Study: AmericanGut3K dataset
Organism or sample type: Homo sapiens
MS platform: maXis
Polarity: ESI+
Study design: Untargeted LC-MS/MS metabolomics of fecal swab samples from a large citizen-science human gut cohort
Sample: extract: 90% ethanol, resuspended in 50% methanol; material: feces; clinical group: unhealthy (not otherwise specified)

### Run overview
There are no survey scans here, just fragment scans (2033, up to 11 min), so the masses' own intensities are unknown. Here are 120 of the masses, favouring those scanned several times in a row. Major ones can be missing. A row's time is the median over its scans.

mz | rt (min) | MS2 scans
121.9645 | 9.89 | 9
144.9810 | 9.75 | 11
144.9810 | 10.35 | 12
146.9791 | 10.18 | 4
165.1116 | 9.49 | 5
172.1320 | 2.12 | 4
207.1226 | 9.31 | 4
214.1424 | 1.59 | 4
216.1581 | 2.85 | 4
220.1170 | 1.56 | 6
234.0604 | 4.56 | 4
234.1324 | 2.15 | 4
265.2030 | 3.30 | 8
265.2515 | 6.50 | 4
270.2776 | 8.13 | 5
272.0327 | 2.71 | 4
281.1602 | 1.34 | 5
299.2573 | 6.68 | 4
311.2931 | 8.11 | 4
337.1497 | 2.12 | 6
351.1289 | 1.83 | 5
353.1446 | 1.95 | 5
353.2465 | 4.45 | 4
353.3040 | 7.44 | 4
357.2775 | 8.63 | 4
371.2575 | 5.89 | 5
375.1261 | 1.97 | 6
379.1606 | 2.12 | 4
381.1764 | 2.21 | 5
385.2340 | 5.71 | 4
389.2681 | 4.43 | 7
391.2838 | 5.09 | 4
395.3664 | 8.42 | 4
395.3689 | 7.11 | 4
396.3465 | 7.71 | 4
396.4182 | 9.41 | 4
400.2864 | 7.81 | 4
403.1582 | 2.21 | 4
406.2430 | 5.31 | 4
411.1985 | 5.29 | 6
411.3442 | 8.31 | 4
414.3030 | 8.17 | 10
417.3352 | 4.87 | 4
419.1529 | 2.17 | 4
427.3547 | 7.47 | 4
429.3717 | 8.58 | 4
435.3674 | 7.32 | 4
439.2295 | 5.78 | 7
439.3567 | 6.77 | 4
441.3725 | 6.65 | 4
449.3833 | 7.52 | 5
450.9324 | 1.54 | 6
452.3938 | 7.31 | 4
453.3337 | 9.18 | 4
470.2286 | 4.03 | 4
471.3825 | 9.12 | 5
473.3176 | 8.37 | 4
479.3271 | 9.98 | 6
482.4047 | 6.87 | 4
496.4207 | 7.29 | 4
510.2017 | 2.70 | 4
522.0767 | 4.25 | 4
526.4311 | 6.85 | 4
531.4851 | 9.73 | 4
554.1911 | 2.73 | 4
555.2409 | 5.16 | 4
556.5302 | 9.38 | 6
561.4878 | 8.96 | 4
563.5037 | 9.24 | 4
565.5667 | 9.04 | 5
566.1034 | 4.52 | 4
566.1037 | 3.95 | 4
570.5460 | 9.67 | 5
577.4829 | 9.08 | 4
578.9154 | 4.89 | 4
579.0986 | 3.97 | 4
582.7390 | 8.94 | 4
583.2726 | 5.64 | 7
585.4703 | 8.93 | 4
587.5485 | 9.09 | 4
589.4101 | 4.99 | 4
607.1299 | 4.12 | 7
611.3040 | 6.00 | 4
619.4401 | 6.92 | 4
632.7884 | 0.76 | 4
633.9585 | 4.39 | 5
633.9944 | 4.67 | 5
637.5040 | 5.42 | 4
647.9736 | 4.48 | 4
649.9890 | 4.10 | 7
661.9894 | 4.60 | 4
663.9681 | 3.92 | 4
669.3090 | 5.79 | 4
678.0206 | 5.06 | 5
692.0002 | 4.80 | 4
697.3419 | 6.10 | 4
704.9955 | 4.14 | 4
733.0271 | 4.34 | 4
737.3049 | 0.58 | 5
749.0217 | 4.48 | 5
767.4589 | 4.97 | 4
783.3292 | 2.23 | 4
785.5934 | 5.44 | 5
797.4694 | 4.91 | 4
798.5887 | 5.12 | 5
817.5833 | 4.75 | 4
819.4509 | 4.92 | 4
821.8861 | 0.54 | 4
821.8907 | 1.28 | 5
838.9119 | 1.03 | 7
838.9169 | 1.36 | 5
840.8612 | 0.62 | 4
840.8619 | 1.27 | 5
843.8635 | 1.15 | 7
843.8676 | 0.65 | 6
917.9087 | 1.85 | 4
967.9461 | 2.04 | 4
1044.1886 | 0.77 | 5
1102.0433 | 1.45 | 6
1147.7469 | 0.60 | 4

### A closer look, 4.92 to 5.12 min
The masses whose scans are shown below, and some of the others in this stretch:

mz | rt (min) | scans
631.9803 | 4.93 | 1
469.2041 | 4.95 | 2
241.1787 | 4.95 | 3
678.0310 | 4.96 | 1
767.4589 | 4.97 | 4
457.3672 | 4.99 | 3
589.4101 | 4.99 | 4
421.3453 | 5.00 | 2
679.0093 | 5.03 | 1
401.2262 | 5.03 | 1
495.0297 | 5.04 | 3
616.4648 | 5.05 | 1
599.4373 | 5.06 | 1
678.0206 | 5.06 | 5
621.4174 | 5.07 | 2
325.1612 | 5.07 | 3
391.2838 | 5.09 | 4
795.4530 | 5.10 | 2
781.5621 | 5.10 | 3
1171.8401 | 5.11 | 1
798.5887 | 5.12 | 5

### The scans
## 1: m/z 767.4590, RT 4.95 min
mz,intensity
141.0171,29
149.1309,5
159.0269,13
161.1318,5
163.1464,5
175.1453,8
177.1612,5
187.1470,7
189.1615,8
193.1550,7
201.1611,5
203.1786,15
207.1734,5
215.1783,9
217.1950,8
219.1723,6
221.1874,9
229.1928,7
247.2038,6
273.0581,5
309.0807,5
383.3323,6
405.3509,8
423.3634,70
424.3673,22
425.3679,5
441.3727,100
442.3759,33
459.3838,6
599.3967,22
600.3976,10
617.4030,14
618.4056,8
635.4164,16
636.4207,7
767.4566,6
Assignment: Likely Soyasaponin IV, CC1(C)CC(O)C2(C)CCC3(C)C(=CCC4C5(C)CCC(OC6OC(C(=O)O)C(O)C(O)C6OC6OCC(O)C(O)C6O)C(C)(CO)C5CCC43C)C2C1 or a close isomer (C41H66O13, [M+H]+).
Chance of each structure for C41H66O13 [M+H]+: Soyasaponin IV, CC1(C)CC(O)C2(C)CCC3(C)C(=CCC4C5(C)CCC(OC6OC(C(=O)O)C(O)C(O)C6OC6OCC(O)C(O)C6O)C(C)(CO)C5CCC43C)C2C1 (31%); CC1(C)CC(O)C2(C)CCC3(C)C(=CCC4C5(C)CCC(OC6OC(C(=O)O)C(O)C(O)C6OC6OC(CO)C(O)C6O)C(C)(CO)C5CCC43C)C2C1 (5%); something else (64%)
Annotated peaks: 767.4566: C41H67O13+ (precursor); 599.3967: C29H59O12+ (C12H8O lost); 441.3727: C30H49O2+; 405.3509: C30H45+; 309.0807: C11H17O10+; 273.0581: C11H13O8+; 247.2038: C17H27O+; 229.1928: C17H25+; 221.1874: C15H25O+; 219.1723: C15H23O+; 217.1950: C16H25+; 215.1783: C16H23+; 207.1734: C14H23O+; 203.1786: C15H23+; 201.1611: C15H21+; 189.1615: C14H21+; 187.1470: C14H19+; 177.1612: C13H21+; 163.1464: C12H19+; 161.1318: C12H17+; 159.0269: C6H7O5+; 149.1309: C11H17+; 141.0171: C6H5O4+

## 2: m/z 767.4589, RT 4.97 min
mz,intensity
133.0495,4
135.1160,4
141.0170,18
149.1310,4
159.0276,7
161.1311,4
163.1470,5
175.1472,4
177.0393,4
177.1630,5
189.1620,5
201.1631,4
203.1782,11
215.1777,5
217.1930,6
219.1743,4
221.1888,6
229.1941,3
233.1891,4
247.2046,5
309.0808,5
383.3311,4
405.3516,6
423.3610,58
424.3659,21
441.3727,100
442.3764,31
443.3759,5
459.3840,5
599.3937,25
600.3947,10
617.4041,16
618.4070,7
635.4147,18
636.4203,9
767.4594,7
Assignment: Tentatively Soyasaponin IV, CC1(C)CC(O)C2(C)CCC3(C)C(=CCC4C5(C)CCC(OC6OC(C(=O)O)C(O)C(O)C6OC6OCC(O)C(O)C6O)C(C)(CO)C5CCC43C)C2C1 or a related isomer (C41H66O13, [M+H]+).
Chance of each structure for C41H66O13 [M+H]+: Soyasaponin IV, CC1(C)CC(O)C2(C)CCC3(C)C(=CCC4C5(C)CCC(OC6OC(C(=O)O)C(O)C(O)C6OC6OCC(O)C(O)C6O)C(C)(CO)C5CCC43C)C2C1 (17%); something else (83%)
Annotated peaks: 767.4594: C41H67O13+ (precursor); 635.4147: C36H59O9+ (C5H8O4 lost); 441.3727: C30H49O2+; 423.3610: C30H47O+; 309.0808: C11H17O10+; 247.2046: C17H27O+; 221.1888: C15H25O+; 219.1743: C15H23O+; 217.1930: C16H25+; 215.1777: C16H23+; 203.1782: C15H23+; 201.1631: C15H21+; 189.1620: C14H21+; 177.1630: C13H21+; 177.0393: C6H9O6+; 175.1472: C13H19+; 163.1470: C12H19+; 159.0276: C6H7O5+; 141.0170: C6H5O4+; 135.1160: C10H15+

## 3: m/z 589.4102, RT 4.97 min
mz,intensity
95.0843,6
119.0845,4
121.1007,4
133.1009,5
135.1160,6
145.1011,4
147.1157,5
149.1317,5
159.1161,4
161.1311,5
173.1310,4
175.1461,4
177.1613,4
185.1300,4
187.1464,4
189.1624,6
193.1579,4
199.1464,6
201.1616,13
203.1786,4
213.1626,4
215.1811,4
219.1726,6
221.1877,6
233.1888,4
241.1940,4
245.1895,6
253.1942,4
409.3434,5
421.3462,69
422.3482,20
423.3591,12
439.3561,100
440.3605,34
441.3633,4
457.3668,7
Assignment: Ion C35H57O7+, likely [M+H]+ of C35H56O7; structure open.
Annotated peaks: 457.3668: C30H49O3+ (C5H8O4 lost); 439.3561: C30H47O2+ (C5H10O5 lost); 423.3591: C30H47O+ (C5H10O6 lost); 409.3434: C29H45O+ (C6H12O6 lost); 245.1895: C17H25O+; 221.1877: C15H25O+; 219.1726: C15H23O+; 201.1616: C15H21+; 199.1464: C15H19+; 189.1624: C14H21+; 187.1464: C14H19+; 185.1300: C14H17+; 175.1461: C13H19+; 161.1311: C12H17+; 159.1161: C12H15+; 149.1317: C11H17+; 147.1157: C11H15+; 145.1011: C11H13+; 135.1160: C10H15+; 133.1009: C10H13+; 121.1007: C9H13+; 95.0843: C7H11+

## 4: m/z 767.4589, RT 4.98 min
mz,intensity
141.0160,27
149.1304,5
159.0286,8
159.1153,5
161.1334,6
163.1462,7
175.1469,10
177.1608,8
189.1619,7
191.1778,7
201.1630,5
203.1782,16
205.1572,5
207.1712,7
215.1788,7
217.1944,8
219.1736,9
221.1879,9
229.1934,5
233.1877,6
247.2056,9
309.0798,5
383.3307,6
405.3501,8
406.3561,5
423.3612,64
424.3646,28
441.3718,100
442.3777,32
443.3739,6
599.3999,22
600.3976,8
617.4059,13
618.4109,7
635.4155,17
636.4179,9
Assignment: Tentatively Soyasaponin IV, CC1(C)CC(O)C2(C)CCC3(C)C(=CCC4C5(C)CCC(OC6OC(C(=O)O)C(O)C(O)C6OC6OCC(O)C(O)C6O)C(C)(CO)C5CCC43C)C2C1 or a related isomer (C41H66O13, [M+H]+).
Chance of each structure for C41H66O13 [M+H]+: Soyasaponin IV, CC1(C)CC(O)C2(C)CCC3(C)C(=CCC4C5(C)CCC(OC6OC(C(=O)O)C(O)C(O)C6OC6OCC(O)C(O)C6O)C(C)(CO)C5CCC43C)C2C1 (17%); something else (83%)
Annotated peaks: 617.4059: C29H61O13+ (C12H6 lost); 599.3999: C29H59O12+ (C12H8O lost); 441.3718: C30H49O2+; 423.3612: C30H47O+; 405.3501: C30H45+; 383.3307: C27H43O+; 309.0798: C11H17O10+; 247.2056: C17H27O+; 233.1877: C16H25O+; 229.1934: C17H25+; 221.1879: C15H25O+; 219.1736: C15H23O+; 217.1944: C16H25+; 215.1788: C16H23+; 207.1712: C14H23O+; 205.1572: C14H21O+; 203.1782: C15H23+; 201.1630: C15H21+; 191.1778: C14H23+; 189.1619: C14H21+; 175.1469: C13H19+; 163.1462: C12H19+; 159.1153: C12H15+; 159.0286: C6H7O5+; 149.1304: C11H17+; 141.0160: C6H5O4+

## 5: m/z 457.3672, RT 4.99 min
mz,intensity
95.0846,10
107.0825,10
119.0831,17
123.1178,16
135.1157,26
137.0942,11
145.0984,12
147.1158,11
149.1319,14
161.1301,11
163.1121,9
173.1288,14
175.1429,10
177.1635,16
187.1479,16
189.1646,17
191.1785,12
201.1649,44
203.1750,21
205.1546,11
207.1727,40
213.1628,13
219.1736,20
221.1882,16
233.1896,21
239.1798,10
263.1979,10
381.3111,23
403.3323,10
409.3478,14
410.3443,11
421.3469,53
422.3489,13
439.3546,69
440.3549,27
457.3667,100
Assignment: Ion C30H49O3+, likely [M+H]+ of C30H48O3; structure open.
Annotated peaks: 457.3667: C30H49O3+ (precursor); 439.3546: C30H47O2+ (H2O lost); 403.3323: C30H43+ (3 H2O lost); 381.3111: C27H41O+ (C3H8O2 lost); 263.1979: C17H27O2+ (C13H22O lost); 233.1896: C16H25O+; 221.1882: C15H25O+; 219.1736: C15H23O+; 213.1628: C16H21+; 207.1727: C14H23O+; 191.1785: C14H23+; 187.1479: C14H19+; 177.1635: C13H21+; 161.1301: C12H17+; 149.1319: C11H17+; 147.1158: C11H15+; 137.0942: C9H13O+; 135.1157: C10H15+; 95.0846: C7H11+

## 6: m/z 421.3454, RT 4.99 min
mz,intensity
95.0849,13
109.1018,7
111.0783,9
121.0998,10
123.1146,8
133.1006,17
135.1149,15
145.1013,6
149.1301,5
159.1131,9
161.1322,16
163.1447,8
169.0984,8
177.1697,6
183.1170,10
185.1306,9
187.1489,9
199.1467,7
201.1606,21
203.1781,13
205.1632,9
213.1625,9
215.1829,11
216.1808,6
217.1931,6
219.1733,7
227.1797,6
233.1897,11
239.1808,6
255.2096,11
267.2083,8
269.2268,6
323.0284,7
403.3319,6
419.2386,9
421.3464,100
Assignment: Appears at about the same time as scan 5, and the two masses fit one molecule, C30H48O3, as [M+H]+ there and [M+H-2H2O]+ here. So this ion is probably C30H45O+.
Annotated peaks: 421.3464: C30H45O+ (precursor); 403.3319: C30H43+ (H2O lost); 267.2083: C20H27+ (C10H18O lost); 255.2096: C19H27+ (C11H18O lost); 233.1897: C16H25O+ (C14H20 lost); 219.1733: C15H23O+; 217.1931: C16H25+; 213.1625: C16H21+; 203.1781: C15H23+; 199.1467: C15H19+; 185.1306: C14H17+; 161.1322: C12H17+; 149.1301: C11H17+; 145.1013: C11H13+; 135.1149: C10H15+; 133.1006: C10H13+; 121.0998: C9H13+; 95.0849: C7H11+

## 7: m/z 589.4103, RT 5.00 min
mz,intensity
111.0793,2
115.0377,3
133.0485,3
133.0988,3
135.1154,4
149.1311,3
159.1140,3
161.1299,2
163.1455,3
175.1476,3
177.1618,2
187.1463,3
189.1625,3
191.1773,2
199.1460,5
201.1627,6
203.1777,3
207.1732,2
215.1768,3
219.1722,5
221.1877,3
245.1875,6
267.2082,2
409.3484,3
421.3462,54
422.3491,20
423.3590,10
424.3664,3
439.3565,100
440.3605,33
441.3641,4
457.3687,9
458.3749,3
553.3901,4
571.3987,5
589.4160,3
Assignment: Ion C35H57O7+, likely [M+H]+ of C35H56O7; structure open.
Annotated peaks: 571.3987: C35H55O6+ (H2O lost); 439.3565: C30H47O2+ (C5H10O5 lost); 423.3590: C30H47O+ (C5H10O6 lost); 245.1875: C17H25O+; 219.1722: C15H23O+; 201.1627: C15H21+; 199.1460: C15H19+; 135.1154: C10H15+

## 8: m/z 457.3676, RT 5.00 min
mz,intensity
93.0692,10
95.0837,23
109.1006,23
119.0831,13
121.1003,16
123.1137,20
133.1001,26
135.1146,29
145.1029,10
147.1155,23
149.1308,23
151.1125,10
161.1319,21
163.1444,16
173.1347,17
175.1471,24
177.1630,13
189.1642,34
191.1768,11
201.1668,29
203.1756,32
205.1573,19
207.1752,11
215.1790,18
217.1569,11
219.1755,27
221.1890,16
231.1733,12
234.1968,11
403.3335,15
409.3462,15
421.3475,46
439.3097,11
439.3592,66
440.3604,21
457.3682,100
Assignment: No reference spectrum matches. Formula: undetermined. Mass differences fit 3 H2O to 403.3335. By mass alone: 161.1319 C12H17+, 149.1308 C11H17+, 147.1155 C11H15+, 133.1001 C10H13+, 121.1003 C9H13+, 109.1006 C8H13+, 93.0692 C7H9+.

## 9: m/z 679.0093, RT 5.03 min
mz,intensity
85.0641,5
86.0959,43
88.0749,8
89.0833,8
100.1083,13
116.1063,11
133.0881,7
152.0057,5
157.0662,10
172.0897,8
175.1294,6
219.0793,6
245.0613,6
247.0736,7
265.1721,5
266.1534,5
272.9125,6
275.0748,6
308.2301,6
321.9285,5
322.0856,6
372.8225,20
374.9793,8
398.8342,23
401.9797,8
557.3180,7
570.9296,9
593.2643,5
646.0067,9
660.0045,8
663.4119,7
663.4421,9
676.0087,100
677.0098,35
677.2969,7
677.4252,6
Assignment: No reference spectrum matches. Formula: undetermined. By mass alone: 88.0749 C4H10NO+, 86.0959 C5H12N+.

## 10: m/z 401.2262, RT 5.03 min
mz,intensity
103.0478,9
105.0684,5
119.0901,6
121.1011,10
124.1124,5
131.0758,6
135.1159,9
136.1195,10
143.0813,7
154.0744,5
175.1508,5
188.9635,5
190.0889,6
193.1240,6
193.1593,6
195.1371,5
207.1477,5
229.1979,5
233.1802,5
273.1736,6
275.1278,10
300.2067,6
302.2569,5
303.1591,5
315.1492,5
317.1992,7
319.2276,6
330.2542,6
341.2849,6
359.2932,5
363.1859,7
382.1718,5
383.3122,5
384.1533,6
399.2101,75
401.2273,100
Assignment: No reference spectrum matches. Formula: undetermined. By mass alone: 135.1159 C10H15+, 121.1011 C9H13+.

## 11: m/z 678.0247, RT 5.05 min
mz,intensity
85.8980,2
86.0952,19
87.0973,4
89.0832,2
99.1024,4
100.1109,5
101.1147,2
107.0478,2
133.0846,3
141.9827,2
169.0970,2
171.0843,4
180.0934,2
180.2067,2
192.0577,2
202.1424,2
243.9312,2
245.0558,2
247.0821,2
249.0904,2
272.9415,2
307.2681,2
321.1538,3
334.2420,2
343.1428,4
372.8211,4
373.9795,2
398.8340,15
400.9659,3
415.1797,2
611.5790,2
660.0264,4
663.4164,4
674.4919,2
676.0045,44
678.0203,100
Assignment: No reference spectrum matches. Formula: undetermined. By mass alone: 100.1109 C6H14N+, 86.0952 C5H12N+.

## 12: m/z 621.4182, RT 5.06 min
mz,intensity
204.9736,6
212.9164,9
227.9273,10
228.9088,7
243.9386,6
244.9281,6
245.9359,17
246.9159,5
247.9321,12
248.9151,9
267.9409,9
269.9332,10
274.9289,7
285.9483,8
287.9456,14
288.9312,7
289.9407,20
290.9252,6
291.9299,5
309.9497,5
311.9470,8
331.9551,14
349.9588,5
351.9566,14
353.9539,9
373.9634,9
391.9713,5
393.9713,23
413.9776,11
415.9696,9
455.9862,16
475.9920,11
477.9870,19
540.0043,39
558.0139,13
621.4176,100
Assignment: Tentative composition C30H62NaO11+. This ion alone may not settle the call. Much of the strong signal is not assigned to this ion.

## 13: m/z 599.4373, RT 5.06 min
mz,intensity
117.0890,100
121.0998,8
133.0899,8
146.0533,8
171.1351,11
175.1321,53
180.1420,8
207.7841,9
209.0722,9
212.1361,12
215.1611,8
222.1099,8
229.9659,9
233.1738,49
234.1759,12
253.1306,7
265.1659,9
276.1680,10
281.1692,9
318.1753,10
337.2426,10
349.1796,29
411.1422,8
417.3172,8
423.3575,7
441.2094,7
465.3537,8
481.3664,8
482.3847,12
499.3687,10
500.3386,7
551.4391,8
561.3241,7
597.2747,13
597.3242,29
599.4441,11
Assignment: Tentatively PPG (10), CC(O)COC(C)COC(C)COC(C)COC(C)COC(C)COC(C)COC(C)COC(C)COC(C)CO (C30H62O11, [M+H]+). Class: Organooxygen compounds.
Chance of each structure for C30H62O11 [M+H]+: PPG (10), CC(O)COC(C)COC(C)COC(C)COC(C)COC(C)COC(C)COC(C)COC(C)COC(C)CO (55%); CC(O)COC(C)COC(C)COC(C)COC(C)COCC(C)OCC(C)OCC(C)OCC(C)OCC(C)O (16%); something else (29%)
Annotated peaks: 481.3664: C25H53O8+ (C5H10O3 lost); 465.3537: C28H49O5+; 276.1680: C17H24O3+•; 233.1738: C12H25O4+; 215.1611: C12H23O3+; 175.1321: C9H19O3+; 121.0998: C9H13+; 117.0890: C6H13O2+

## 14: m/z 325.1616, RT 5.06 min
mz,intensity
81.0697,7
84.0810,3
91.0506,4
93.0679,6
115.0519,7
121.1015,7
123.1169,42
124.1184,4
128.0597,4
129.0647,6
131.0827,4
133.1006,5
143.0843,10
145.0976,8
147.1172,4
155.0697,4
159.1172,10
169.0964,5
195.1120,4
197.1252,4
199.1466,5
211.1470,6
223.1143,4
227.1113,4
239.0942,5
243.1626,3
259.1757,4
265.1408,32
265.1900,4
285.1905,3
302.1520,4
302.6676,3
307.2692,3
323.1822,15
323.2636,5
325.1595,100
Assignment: Tentative composition C15H26NaO6+. This scan alone may not settle the call.
Annotated peaks: 325.1595: C15H26NaO6+ (precursor); 223.1143: C9H19O6+ (C6H7Na lost); 155.0697: C8H11O3+ (C7H15NaO3 lost); 143.0843: C11H11+; 133.1006: C10H13+; 123.1169: C9H15+; 81.0697: C6H9+

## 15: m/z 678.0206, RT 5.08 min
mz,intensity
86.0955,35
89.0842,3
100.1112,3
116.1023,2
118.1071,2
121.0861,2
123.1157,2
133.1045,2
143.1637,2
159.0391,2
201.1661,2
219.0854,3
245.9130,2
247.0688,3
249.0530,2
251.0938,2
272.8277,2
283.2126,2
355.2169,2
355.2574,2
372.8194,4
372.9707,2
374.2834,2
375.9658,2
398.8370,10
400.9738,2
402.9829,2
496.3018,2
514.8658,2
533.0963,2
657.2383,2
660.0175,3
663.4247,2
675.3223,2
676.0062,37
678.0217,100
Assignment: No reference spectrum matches. Formula: undetermined. By mass alone: 100.1112 C6H14N+, 86.0955 C5H12N+.

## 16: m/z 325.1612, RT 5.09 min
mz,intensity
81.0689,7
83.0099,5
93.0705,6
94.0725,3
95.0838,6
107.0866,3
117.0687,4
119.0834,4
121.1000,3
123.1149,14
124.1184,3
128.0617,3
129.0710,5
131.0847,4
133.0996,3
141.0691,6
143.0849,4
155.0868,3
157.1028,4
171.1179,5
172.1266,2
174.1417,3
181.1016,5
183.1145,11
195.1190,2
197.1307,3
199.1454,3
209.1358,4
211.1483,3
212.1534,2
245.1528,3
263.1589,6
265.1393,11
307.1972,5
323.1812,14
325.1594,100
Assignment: Tentative composition C15H26NaO6+. This scan alone may not settle the call.
Annotated peaks: 325.1594: C15H26NaO6+ (precursor); 265.1393: C13H22NaO4+ (C2H4O2 lost); 263.1589: C14H24NaO3+ (CH2O3 lost); 209.1358: C9H21O5+ (C6H5NaO lost); 183.1145: C14H15+; 143.0849: C11H11+; 141.0691: C11H9+; 133.0996: C10H13+; 131.0847: C10H11+; 128.0617: C10H8+•; 123.1149: C9H15+; 121.1000: C9H13+; 117.0687: C9H9+; 95.0838: C7H11+; 83.0099: C2H4NaO2+; 81.0689: C6H9+

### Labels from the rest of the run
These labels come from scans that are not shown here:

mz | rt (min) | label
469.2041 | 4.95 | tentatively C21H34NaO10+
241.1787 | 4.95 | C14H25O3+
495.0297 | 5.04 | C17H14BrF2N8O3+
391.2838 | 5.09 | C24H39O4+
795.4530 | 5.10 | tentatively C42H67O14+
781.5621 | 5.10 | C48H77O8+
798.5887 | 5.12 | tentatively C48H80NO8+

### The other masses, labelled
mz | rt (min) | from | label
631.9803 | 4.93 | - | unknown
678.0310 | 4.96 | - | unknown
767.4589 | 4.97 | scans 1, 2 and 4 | likely Soyasaponin IV or an isomer, C41H66O13 [M+H]+
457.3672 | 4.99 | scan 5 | probably C30H48O3 [M+H]+
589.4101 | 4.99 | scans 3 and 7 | probably C35H56O7 [M+H]+
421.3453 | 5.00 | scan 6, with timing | probably [M+H-2H2O]+ of the molecule that gives 457.3672 (C30H48O3)
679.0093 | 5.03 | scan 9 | unknown
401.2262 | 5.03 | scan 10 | unknown
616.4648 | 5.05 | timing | probably [M+NH4]+ of the molecule that gives 599.4373 (tentatively PPG (10)), usually a lab contaminant
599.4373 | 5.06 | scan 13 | tentatively PPG (10), C30H62O11 [M+H]+, usually a lab contaminant
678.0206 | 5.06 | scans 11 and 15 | unknown
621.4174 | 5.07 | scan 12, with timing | probably [M+Na]+ of the molecule that gives 599.4373 (tentatively PPG (10)), usually a lab contaminant
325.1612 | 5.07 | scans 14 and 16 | tentatively C15H26NaO6+
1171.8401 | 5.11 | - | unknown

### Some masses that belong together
- At 4.99 min, 2 masses probably come from one molecule, C30H48O3: 457.3672 [M+H]+ and 421.3453 [M+H-2H2O]+.
- At 5.06 min, 3 masses probably come from one molecule, tentatively PPG (10) (C30H62O11), usually a lab contaminant: 599.4373 [M+H]+, 621.4174 [M+Na]+ and 616.4648 [M+NH4]+.